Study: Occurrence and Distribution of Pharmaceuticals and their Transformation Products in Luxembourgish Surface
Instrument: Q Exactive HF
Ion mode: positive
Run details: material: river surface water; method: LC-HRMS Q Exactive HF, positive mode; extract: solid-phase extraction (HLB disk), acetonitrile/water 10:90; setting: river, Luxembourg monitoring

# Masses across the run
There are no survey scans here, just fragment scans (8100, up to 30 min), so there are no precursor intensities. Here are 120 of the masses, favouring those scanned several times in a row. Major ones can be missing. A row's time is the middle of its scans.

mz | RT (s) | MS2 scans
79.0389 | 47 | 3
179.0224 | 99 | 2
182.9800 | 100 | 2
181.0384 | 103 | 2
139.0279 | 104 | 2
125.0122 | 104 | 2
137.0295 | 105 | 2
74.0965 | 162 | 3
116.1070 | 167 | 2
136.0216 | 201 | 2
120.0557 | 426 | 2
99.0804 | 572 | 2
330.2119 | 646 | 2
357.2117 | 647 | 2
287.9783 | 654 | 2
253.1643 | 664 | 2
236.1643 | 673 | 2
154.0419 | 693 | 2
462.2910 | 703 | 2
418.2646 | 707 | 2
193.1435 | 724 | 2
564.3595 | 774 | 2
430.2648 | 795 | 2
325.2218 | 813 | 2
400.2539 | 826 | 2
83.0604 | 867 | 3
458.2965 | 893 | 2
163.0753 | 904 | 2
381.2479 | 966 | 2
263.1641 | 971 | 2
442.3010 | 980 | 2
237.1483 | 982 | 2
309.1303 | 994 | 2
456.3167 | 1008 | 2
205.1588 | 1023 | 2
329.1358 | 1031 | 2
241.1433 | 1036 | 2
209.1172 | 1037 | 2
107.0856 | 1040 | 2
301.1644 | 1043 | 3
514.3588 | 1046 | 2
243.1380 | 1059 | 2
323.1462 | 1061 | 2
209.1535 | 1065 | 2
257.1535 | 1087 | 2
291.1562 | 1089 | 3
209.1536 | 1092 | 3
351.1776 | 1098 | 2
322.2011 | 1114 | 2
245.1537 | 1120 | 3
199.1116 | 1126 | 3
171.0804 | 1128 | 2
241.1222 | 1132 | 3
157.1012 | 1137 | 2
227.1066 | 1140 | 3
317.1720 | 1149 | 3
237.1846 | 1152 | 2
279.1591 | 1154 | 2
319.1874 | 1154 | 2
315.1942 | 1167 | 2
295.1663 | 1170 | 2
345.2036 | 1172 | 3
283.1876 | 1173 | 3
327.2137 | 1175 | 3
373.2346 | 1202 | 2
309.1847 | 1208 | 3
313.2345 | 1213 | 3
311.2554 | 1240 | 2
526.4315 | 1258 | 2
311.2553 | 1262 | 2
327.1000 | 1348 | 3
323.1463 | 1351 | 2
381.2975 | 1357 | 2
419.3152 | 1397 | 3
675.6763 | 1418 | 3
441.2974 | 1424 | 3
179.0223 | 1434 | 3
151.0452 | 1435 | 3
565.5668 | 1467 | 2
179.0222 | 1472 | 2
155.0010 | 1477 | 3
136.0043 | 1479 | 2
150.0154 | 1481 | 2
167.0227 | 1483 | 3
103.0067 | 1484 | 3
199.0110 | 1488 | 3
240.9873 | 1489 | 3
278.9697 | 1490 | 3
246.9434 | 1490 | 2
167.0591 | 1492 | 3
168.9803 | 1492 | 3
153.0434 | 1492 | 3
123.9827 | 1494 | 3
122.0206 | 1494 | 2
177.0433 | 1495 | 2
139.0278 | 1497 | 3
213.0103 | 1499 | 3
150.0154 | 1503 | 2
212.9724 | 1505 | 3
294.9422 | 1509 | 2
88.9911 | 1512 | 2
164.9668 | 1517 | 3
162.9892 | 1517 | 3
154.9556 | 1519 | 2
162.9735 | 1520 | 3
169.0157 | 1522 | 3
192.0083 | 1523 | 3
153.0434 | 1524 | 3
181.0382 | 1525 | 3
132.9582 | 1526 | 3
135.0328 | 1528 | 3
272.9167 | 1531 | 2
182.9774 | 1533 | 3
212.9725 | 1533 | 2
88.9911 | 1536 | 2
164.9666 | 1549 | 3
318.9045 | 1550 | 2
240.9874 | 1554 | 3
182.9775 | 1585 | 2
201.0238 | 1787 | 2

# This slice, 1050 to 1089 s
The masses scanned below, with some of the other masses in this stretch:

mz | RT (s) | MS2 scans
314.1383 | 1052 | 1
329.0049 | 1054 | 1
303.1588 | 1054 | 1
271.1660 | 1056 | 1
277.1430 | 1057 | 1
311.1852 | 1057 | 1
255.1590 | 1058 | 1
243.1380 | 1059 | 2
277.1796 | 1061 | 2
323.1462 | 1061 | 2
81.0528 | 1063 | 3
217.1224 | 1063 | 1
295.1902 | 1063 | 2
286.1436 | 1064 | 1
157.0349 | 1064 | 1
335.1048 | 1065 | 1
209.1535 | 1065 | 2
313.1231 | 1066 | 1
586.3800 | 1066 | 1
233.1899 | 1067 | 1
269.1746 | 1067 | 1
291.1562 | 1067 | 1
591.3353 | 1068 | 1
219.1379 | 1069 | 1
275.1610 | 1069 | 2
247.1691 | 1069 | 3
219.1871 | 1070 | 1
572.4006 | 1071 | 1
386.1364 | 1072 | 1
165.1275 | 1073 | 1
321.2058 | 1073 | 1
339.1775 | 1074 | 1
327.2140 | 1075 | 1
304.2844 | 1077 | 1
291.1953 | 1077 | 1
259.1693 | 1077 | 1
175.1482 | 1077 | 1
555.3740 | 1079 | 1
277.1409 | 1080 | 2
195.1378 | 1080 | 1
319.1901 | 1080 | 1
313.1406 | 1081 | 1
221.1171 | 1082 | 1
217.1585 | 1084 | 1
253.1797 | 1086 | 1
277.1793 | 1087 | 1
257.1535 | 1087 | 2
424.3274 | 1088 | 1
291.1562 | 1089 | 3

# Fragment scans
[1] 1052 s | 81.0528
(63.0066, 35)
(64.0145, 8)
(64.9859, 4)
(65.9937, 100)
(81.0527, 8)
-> Ion formula probably C5H6N+. The selected precursor is its M+1 isotope peak.

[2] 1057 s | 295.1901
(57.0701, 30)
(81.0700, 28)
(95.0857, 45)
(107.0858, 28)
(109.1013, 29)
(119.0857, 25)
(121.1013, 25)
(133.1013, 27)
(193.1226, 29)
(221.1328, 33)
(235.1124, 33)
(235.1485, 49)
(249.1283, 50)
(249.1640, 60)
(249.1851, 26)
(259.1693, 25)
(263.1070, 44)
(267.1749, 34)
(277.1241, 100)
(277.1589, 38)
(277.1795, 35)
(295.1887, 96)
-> Ion formula C17H27O4+; adduct and structure open.

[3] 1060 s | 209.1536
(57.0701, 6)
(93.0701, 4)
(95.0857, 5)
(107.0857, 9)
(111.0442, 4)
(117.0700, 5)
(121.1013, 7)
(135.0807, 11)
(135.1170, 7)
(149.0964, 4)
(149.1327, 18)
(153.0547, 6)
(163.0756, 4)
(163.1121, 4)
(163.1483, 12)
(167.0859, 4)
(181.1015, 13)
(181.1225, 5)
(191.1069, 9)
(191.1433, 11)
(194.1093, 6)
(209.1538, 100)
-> Ion formula C13H21O2+; adduct and structure open.
Fragment ions:
- 57.0701 C4H9+ (loss of C9H12O2)
- 93.0701 C7H9+ (loss of C6H12O2)
- 95.0857 C7H11+ (loss of C6H10O2)
- 107.0857 C8H11+ (loss of C5H10O2)
- 111.0442 C6H7O2+ (loss of C7H14)
- 121.1013 C9H13+ (loss of C4H8O2)
- 135.0807 C9H11O+ (loss of C4H10O)
- 135.1170 C10H15+ (loss of C3H6O2)
- 149.0964 C10H13O+ (loss of C3H8O)
- 149.1327 C11H17+ (loss of C2H4O2)
- 163.1121 C11H15O+ (loss of C2H6O)
- 163.1483 C12H19+ (loss of CH2O2)
- 181.1225 C11H17O2+ (loss of C2H4)
- 191.1433 C13H19O+ (loss of H2O)
- 209.1538 C13H21O2+ (precursor)

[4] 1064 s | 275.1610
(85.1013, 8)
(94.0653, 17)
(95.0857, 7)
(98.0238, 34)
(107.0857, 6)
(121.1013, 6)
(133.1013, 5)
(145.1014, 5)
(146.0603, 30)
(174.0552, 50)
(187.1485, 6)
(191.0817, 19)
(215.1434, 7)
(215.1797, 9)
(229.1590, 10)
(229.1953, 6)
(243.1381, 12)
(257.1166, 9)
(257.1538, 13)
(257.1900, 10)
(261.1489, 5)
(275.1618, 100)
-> Ion formula C15H24NaO3+; adduct and structure open. This ion alone may not settle the call.

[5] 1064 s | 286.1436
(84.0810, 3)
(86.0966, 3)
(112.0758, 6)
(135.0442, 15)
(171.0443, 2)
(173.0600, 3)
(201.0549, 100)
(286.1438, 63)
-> Neutral formula C17H19NO3 ([M+H]+); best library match Piperine, SMILES O=C(C=CC=Cc1ccc2c(c1)OCO2)N1CCCCC1.
Fragment ions:
- 84.0810 C5H10N+ tetrahydropyridinium (piperidine type)
- 86.0966 C5H12N+ (*N1CCCCC1)
- 112.0758 C6H10NO+ (*C(=O)N1CCCCC1)
- 135.0442 C8H7O2+ (loss of C9H13NO)
- 171.0443 C11H7O2+ (loss of C6H13NO)
- 173.0600 C11H9O2+ (*C=CC=Cc1ccc2c(c1)OCO2)
- 201.0549 C12H9O3+ (*C(=O)C=CC=Cc1ccc2c(c1)OCO2)
- 286.1438 C17H20NO3+ (precursor)

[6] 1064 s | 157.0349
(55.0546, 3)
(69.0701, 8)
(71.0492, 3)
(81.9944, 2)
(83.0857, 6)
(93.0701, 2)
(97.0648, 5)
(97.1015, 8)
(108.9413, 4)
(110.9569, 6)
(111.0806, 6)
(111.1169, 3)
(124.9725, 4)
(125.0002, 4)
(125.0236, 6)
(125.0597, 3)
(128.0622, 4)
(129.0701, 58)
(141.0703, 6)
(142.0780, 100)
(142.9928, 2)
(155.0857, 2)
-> Ion formula probably C4H13O2S2+. This ion alone may not settle the call.

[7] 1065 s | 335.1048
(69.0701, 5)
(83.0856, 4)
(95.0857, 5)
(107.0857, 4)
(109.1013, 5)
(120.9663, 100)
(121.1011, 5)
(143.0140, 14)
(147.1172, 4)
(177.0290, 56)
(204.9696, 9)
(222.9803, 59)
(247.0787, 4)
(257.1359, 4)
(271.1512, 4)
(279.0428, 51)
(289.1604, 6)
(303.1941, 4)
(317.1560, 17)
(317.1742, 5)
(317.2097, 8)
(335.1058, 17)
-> Losses from the precursor: C4H8 to 279.0428. Fragments with one fitting formula: 109.1013 C8H13+, 95.0857 C7H11+.

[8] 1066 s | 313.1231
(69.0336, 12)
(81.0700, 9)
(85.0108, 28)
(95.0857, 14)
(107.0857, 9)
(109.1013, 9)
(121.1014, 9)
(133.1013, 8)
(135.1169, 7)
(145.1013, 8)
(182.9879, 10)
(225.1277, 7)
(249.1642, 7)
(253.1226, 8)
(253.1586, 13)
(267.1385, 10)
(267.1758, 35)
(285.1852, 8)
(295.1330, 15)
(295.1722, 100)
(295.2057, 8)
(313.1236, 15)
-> Fragments with one fitting formula: 145.1013 C11H13+, 135.1169 C10H15+, 133.1013 C10H13+, 121.1014 C9H13+, 109.1013 C8H13+, 107.0857 C8H11+, 95.0857 C7H11+, 81.0700 C6H9+, 69.0336 C4H5O+.

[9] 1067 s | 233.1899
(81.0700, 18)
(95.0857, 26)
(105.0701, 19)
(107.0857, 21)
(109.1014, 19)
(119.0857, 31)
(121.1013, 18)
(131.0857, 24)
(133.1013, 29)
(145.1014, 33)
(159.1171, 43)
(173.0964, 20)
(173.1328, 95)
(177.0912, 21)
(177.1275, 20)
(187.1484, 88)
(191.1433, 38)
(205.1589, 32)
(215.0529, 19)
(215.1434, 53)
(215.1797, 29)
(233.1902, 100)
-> Ion formula C16H25O+; adduct and structure open.
Fragment ions:
- 81.0700 C6H9+ (loss of C10H16O)
- 95.0857 C7H11+ (loss of C9H14O)
- 105.0701 C8H9+ (loss of C8H16O)
- 107.0857 C8H11+ (loss of C8H14O)
- 109.1014 C8H13+ (loss of C8H12O)
- 119.0857 C9H11+ (loss of C7H14O)
- 121.1013 C9H13+ (loss of C7H12O)
- 131.0857 C10H11+ (loss of C6H14O)
- 133.1013 C10H13+ (loss of C6H12O)
- 145.1014 C11H13+ (loss of C5H12O)
- 159.1171 C12H15+ (loss of C4H10O)
- 173.1328 C13H17+ (loss of C3H8O)
- 177.1275 C12H17O+ (loss of C4H8)
- 187.1484 C14H19+ (loss of C2H6O)
- 191.1433 C13H19O+ (loss of C3H6)
- 205.1589 C14H21O+ (loss of C2H4)
- 215.1797 C16H23+ (loss of H2O)
- 233.1902 C16H25O+ (precursor)

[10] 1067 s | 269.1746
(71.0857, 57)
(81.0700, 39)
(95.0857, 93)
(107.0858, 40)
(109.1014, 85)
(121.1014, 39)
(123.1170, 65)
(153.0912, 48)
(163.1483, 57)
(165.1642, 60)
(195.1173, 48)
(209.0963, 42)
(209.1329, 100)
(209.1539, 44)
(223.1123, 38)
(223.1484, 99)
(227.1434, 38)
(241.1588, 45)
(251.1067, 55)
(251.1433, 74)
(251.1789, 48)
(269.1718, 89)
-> Ion formula probably C15H25O4+.
Fragment ions:
- 71.0857 C5H11+ (loss of C10H14O4)
- 81.0700 C6H9+ (loss of C9H16O4)
- 95.0857 C7H11+ (loss of C8H14O4)
- 107.0858 C8H11+ (loss of C7H14O4)
- 109.1014 C8H13+ (loss of C7H12O4)
- 121.1014 C9H13+ (loss of C6H12O4)
- 123.1170 C9H15+ (loss of C6H10O4)
- 153.0912 C9H13O2+ (loss of C6H12O2)
- 163.1483 C12H19+ (loss of C3H6O4)
- 165.1642 C12H21+ (loss of C3H4O4)
- 209.1539 C13H21O2+ (loss of C2H4O2)

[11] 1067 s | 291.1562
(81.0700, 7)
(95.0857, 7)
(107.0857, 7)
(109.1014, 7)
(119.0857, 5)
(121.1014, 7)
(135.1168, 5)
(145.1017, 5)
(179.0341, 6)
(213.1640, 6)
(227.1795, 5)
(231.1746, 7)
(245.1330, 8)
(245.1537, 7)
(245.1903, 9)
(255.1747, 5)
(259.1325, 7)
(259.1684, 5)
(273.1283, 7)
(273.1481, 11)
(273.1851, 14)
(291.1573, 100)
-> Ion formula C15H24NaO4+; adduct and structure open. This ion alone may not settle the call.
Fragment ions:
- 81.0700 C6H9+
- 95.0857 C7H11+ (loss of C8H13NaO4)
- 107.0857 C8H11+ (loss of C7H13NaO4)
- 109.1014 C8H13+ (loss of C7H11NaO4)
- 119.0857 C9H11+ (loss of C6H13NaO4)
- 121.1014 C9H13+ (loss of C6H11NaO4)
- 135.1168 C10H15+ (loss of C5H9NaO4)
- 145.1017 C11H13+
- 291.1573 C15H24NaO4+ (precursor)

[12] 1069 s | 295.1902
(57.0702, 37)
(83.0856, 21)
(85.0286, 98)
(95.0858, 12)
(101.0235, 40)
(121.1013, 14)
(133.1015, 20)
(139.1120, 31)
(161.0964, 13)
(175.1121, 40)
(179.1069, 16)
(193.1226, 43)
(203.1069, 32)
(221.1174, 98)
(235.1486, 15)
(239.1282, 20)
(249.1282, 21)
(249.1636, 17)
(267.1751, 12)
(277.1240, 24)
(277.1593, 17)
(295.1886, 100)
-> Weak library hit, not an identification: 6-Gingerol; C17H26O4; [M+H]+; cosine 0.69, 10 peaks. Formula candidates: C17H27O4+ 0.88. Top candidate: [M+H]+ of C17H26O4. Under C17H27O4+: fragments: 239.1282 C13H19O4+, 221.1174 C13H17O3+, 193.1226 C12H17O2+, 179.1069 C11H15O2+, 175.1121 C12H15O+, 161.0964 C11H13O+, 139.1120 C9H15O+, 133.1015 C10H13+, 121.1013 C9H13+, 101.0235 C4H5O3+, 95.0858 C7H11+, 85.0286 C4H5O2+, 83.0856 C6H11+, 57.0702 C4H9+. Losses from the precursor: C4H8 to 239.1282.

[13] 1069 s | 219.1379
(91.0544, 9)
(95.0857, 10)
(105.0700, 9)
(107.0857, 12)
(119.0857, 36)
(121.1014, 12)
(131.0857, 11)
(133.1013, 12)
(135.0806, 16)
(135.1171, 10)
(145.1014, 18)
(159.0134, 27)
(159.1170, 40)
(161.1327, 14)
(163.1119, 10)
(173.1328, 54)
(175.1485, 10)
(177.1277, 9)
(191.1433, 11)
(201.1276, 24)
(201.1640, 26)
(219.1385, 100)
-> Ion formula C14H19O2+; adduct and structure open.
Fragment ions:
- 91.0544 C7H7+ (loss of C7H12O2)
- 95.0857 C7H11+ (loss of C7H8O2)
- 105.0700 C8H9+ (loss of C6H10O2)
- 107.0857 C8H11+ (loss of C6H8O2)
- 119.0857 C9H11+ (loss of C5H8O2)
- 121.1014 C9H13+ (loss of C5H6O2)
- 131.0857 C10H11+ (loss of C4H8O2)
- 133.1013 C10H13+ (loss of C4H6O2)
- 135.0806 C9H11O+ (loss of C5H8O)
- 135.1171 C10H15+ (loss of C4H4O2)
- 145.1014 C11H13+ (loss of C3H6O2)
- 159.1170 C12H15+ (loss of C2H4O2)
- 161.1327 C12H17+ (loss of C2H2O2)
- 163.1119 C11H15O+ (loss of C3H4O)
- 173.1328 C13H17+ (loss of CH2O2)
- 175.1485 C13H19+ (loss of CO2)
- 177.1277 C12H17O+ (loss of C2H2O)
- 191.1433 C13H19O+ (loss of CO)
- 201.1276 C14H17O+ (loss of H2O)
- 219.1385 C14H19O2+ (precursor)

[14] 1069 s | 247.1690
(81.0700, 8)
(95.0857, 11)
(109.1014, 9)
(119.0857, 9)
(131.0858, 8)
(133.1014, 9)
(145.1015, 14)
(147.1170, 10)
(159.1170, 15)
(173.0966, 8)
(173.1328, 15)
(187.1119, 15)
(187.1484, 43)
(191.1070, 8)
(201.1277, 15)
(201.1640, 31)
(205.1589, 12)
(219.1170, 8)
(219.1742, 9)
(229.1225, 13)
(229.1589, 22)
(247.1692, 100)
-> Ion formula C16H23O2+; adduct and structure open.
Fragment ions:
- 81.0700 C6H9+ (loss of C10H14O2)
- 95.0857 C7H11+ (loss of C9H12O2)
- 109.1014 C8H13+ (loss of C8H10O2)
- 119.0857 C9H11+ (loss of C7H12O2)
- 131.0858 C10H11+ (loss of C6H12O2)
- 133.1014 C10H13+ (loss of C6H10O2)
- 145.1015 C11H13+ (loss of C5H10O2)
- 147.1170 C11H15+ (loss of C5H8O2)
- 159.1170 C12H15+ (loss of C4H8O2)
- 173.0966 C12H13O+ (loss of C4H10O)
- 173.1328 C13H17+ (loss of C3H6O2)
- 187.1119 C13H15O+ (loss of C3H8O)
- 187.1484 C14H19+ (loss of C2H4O2)
- 191.1070 C12H15O2+ (loss of C4H8)
- 201.1277 C14H17O+ (loss of C2H6O)
- 201.1640 C15H21+ (loss of CH2O2)
- 205.1589 C14H21O+ (loss of C2H2O)
- 219.1742 C15H23O+ (loss of CO)
- 229.1589 C16H21O+ (loss of H2O)
- 247.1692 C16H23O2+ (precursor)

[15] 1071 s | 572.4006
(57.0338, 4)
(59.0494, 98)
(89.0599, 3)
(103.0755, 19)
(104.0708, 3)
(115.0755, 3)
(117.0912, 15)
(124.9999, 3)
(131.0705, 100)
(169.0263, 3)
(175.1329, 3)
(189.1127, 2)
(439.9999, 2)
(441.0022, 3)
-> Likely formula C27H54O11 ([M+NH4]+, ion C27H58NO11+).
Candidates for C27H54O11 [M+NH4]+, with the chance of each:
- CC(O)COC(C)COC(C)COC(C)COC(C)COC(C)COC(C)COC(C)COC(C)C(=O)O (in silico) 10%
- CC(O)COC(C)COC(C)COC(C)C(=O)OC(C)COC(C)COC(C)COC(C)COC(C)CO 8%
- CC(O)COC(C)COC(C)COC(C)COC(C)COC(C)COC(C)COC(C)COCCC(=O)O 7%
- none of these 75%
Fragment ions:
- 57.0338 C3H5O+
- 59.0494 C3H7O+
- 103.0755 C5H11O2+
- 117.0912 C6H13O2+
- 131.0705 C6H11O3+

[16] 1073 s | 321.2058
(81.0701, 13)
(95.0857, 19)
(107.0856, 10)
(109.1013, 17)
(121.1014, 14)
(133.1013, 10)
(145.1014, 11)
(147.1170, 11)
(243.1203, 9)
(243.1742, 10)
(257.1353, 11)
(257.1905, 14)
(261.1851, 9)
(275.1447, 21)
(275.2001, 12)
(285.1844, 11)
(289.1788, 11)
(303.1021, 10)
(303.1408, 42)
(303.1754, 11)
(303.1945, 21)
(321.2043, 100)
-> Ion formula C19H29O4+; adduct and structure open.
Fragment ions:
- 81.0701 C6H9+
- 95.0857 C7H11+
- 107.0856 C8H11+
- 109.1013 C8H13+
- 121.1014 C9H13+
- 133.1013 C10H13+ (loss of C9H16O4)
- 145.1014 C11H13+ (loss of C8H16O4)
- 147.1170 C11H15+ (loss of C8H14O4)
- 243.1742 C17H23O+ (loss of C2H6O3)
- 257.1905 C18H25O+ (loss of CH2O2 + H2O)
- 261.1851 C17H25O2+ (loss of C2H4O2)
- 275.2001 C18H27O2+ (loss of CH2O2)
- 285.1844 C19H25O2+ (loss of 2 H2O)
- 321.2043 C19H29O4+ (precursor)

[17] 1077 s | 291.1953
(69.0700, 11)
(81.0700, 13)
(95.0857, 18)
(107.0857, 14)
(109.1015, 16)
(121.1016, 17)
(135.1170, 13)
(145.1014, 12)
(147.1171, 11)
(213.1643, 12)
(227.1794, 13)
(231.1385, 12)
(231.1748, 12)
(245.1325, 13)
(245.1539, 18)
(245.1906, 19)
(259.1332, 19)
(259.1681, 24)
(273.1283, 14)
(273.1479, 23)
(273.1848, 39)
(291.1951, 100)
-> Ion formula C18H27O3+; adduct and structure open.
Fragment ions:
- 69.0700 C5H9+
- 81.0700 C6H9+
- 95.0857 C7H11+ (loss of C11H16O3)
- 107.0857 C8H11+ (loss of C10H16O3)
- 109.1015 C8H13+ (loss of C10H14O3)
- 121.1016 C9H13+ (loss of C9H14O3)
- 135.1170 C10H15+ (loss of C8H12O3)
- 145.1014 C11H13+ (loss of C7H14O3)
- 147.1171 C11H15+ (loss of C7H12O3)
- 213.1643 C16H21+ (loss of C2H6O3)
- 227.1794 C17H23+ (loss of CH2O2 + H2O)
- 231.1385 C15H19O2+ (loss of C3H8O)
- 231.1748 C16H23O+ (loss of C2H4O2)
- 245.1539 C16H21O2+ (loss of C2H6O)
- 245.1906 C17H25O+ (loss of CH2O2)
- 273.1848 C18H25O2+ (loss of H2O)
- 291.1951 C18H27O3+ (precursor)

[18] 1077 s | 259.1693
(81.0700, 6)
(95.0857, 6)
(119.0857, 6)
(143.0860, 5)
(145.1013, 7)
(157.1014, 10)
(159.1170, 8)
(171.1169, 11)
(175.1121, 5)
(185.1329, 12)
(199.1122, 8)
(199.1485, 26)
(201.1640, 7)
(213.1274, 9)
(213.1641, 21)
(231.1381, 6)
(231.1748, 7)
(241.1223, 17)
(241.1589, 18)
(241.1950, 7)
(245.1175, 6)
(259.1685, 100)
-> Ion formula C17H23O2+; adduct and structure open.
Fragment ions:
- 81.0700 C6H9+ (loss of C11H14O2)
- 95.0857 C7H11+ (loss of C10H12O2)
- 119.0857 C9H11+ (loss of C8H12O2)
- 143.0860 C11H11+ (loss of C6H12O2)
- 145.1013 C11H13+ (loss of C6H10O2)
- 157.1014 C12H13+ (loss of C5H10O2)
- 159.1170 C12H15+ (loss of C5H8O2)
- 171.1169 C13H15+ (loss of C4H8O2)
- 175.1121 C12H15O+ (loss of C5H8O)
- 185.1329 C14H17+ (loss of C3H6O2)
- 199.1122 C14H15O+ (loss of C3H8O)
- 199.1485 C15H19+ (loss of C2H4O2)
- 201.1640 C15H21+ (loss of C2H2O2)
- 213.1274 C15H17O+ (loss of C2H6O)
- 213.1641 C16H21+ (loss of CH2O2)
- 231.1381 C15H19O2+ (loss of C2H4)
- 231.1748 C16H23O+ (loss of CO)
- 241.1589 C17H21O+ (loss of H2O)
- 259.1685 C17H23O2+ (precursor)

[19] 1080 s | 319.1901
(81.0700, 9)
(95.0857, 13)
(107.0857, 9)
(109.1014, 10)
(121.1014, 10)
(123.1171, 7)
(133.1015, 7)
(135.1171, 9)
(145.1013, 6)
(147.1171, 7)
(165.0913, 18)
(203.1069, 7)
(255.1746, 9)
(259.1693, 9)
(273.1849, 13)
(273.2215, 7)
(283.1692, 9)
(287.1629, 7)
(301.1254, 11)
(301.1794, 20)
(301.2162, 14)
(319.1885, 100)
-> Losses from the precursor: H2O to 301.1794, 2 H2O to 283.1692, CH2O2 to 273.1849, C2H4O2 to 259.1693. Fragments with one fitting formula: 147.1171 C11H15+, 145.1013 C11H13+, 135.1171 C10H15+, 133.1015 C10H13+, 123.1171 C9H15+, 121.1014 C9H13+, 109.1014 C8H13+, 107.0857 C8H11+, 95.0857 C7H11+, 81.0700 C6H9+.

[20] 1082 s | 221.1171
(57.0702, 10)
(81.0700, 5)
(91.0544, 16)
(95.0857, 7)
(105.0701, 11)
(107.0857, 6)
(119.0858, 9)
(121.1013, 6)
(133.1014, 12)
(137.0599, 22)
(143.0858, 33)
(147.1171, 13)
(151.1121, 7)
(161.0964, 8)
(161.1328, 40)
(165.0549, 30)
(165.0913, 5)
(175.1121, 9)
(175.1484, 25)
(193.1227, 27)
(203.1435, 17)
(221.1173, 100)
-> Ion formula probably C13H17O3+.
Fragment ions:
- 57.0702 C4H9+ (loss of C9H8O3)
- 81.0700 C6H9+ (loss of C7H8O3)
- 91.0544 C7H7+ (loss of C6H10O3)
- 95.0857 C7H11+ (loss of C6H6O3)
- 105.0701 C8H9+ (loss of C5H8O3)
- 107.0857 C8H11+ (loss of C5H6O3)
- 119.0858 C9H11+ (loss of C4H6O3)
- 121.1013 C9H13+ (loss of C4H4O3)
- 133.1014 C10H13+ (loss of C3H4O3)
- 137.0599 C8H9O2+ (loss of C5H8O)
- 143.0858 C11H11+ (loss of C2H6O3)
- 147.1171 C11H15+ (loss of C2H2O3)
- 151.1121 C10H15O+ (loss of C3H2O2)
- 161.0964 C11H13O+ (loss of C2H4O2)
- 165.0549 C9H9O3+ (loss of C4H8)
- 165.0913 C10H13O2+ (loss of C3H4O)
- 175.1121 C12H15O+ (loss of CH2O2)
- 193.1227 C12H17O2+ (loss of CO)
- 221.1173 C13H17O3+ (precursor)

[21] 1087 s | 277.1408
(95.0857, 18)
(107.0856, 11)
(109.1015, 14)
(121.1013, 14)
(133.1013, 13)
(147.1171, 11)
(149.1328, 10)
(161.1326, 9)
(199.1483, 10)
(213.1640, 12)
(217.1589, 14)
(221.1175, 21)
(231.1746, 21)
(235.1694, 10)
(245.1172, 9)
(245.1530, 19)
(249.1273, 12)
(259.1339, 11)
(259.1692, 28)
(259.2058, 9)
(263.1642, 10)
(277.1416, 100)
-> Ion formula C14H22NaO4+; adduct and structure open. This ion alone may not settle the call.
Fragment ions:
- 95.0857 C7H11+ (loss of C7H11NaO4)
- 107.0856 C8H11+ (loss of C6H11NaO4)
- 109.1015 C8H13+ (loss of C6H9NaO4)
- 121.1013 C9H13+ (loss of C5H9NaO4)
- 133.1013 C10H13+ (loss of C4H9NaO4)
- 147.1171 C11H15+ (loss of C3H7NaO4)
- 149.1328 C11H17+ (loss of C3H5NaO4)
- 161.1326 C12H17+ (loss of C2H5NaO4)
- 221.1175 C13H17O3+
- 277.1416 C14H22NaO4+ (precursor)

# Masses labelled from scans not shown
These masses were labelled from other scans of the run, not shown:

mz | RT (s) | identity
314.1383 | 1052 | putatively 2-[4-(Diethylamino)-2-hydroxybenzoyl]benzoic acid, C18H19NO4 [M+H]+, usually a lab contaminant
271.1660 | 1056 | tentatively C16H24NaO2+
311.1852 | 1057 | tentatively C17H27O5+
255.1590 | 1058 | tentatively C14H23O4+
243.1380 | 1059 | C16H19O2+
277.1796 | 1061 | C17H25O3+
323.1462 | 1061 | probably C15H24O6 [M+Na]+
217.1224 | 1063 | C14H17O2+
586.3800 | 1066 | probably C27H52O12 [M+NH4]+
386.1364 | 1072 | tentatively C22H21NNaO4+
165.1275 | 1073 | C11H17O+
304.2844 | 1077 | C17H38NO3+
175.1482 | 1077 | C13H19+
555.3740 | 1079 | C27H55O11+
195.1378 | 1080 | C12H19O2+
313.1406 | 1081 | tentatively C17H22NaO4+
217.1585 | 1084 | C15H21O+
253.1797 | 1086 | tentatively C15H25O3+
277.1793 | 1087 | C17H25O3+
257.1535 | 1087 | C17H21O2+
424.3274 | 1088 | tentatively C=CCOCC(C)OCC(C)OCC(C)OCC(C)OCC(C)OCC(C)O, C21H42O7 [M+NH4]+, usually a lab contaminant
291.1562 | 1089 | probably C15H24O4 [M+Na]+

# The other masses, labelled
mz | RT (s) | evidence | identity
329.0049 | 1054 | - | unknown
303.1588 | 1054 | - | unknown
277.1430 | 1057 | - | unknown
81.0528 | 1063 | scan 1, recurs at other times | perhaps an isotope peak of C5H6N+ (perhaps background, or a peak's tail)
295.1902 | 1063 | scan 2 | probably C17H27O4+
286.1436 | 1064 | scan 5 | putatively Piperine, C17H19NO3 [M+H]+
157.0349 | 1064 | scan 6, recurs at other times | tentatively C4H13O2S2+ (perhaps background, or a peak's tail)
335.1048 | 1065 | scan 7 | unknown
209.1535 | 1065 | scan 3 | C13H21O2+
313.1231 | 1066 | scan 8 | unknown
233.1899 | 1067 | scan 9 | C16H25O+
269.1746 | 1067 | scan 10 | tentatively C15H25O4+
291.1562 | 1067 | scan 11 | probably C15H24NaO4+
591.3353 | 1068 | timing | probably [M+Na]+ of the molecule that gives 586.3800 (C27H52O12)
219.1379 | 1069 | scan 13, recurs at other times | C14H19O2+ (perhaps background, or a peak's tail)
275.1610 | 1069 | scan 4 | probably C15H24NaO3+
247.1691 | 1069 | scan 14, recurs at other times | C16H23O2+ (perhaps background, or a peak's tail)
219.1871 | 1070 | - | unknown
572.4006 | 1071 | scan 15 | probably C27H54O11 [M+NH4]+
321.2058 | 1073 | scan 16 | C19H29O4+
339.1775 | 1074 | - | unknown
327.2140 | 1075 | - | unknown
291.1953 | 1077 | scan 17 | C18H27O3+
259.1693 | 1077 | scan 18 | C17H23O2+
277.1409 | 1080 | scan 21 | probably C14H22NaO4+
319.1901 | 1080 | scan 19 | unknown
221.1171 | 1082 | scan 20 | tentatively C13H17O3+

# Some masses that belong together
- At 1066 s, 2 masses probably come from one molecule, C27H52O12: 586.3800 [M+NH4]+ and 591.3353 [M+Na]+.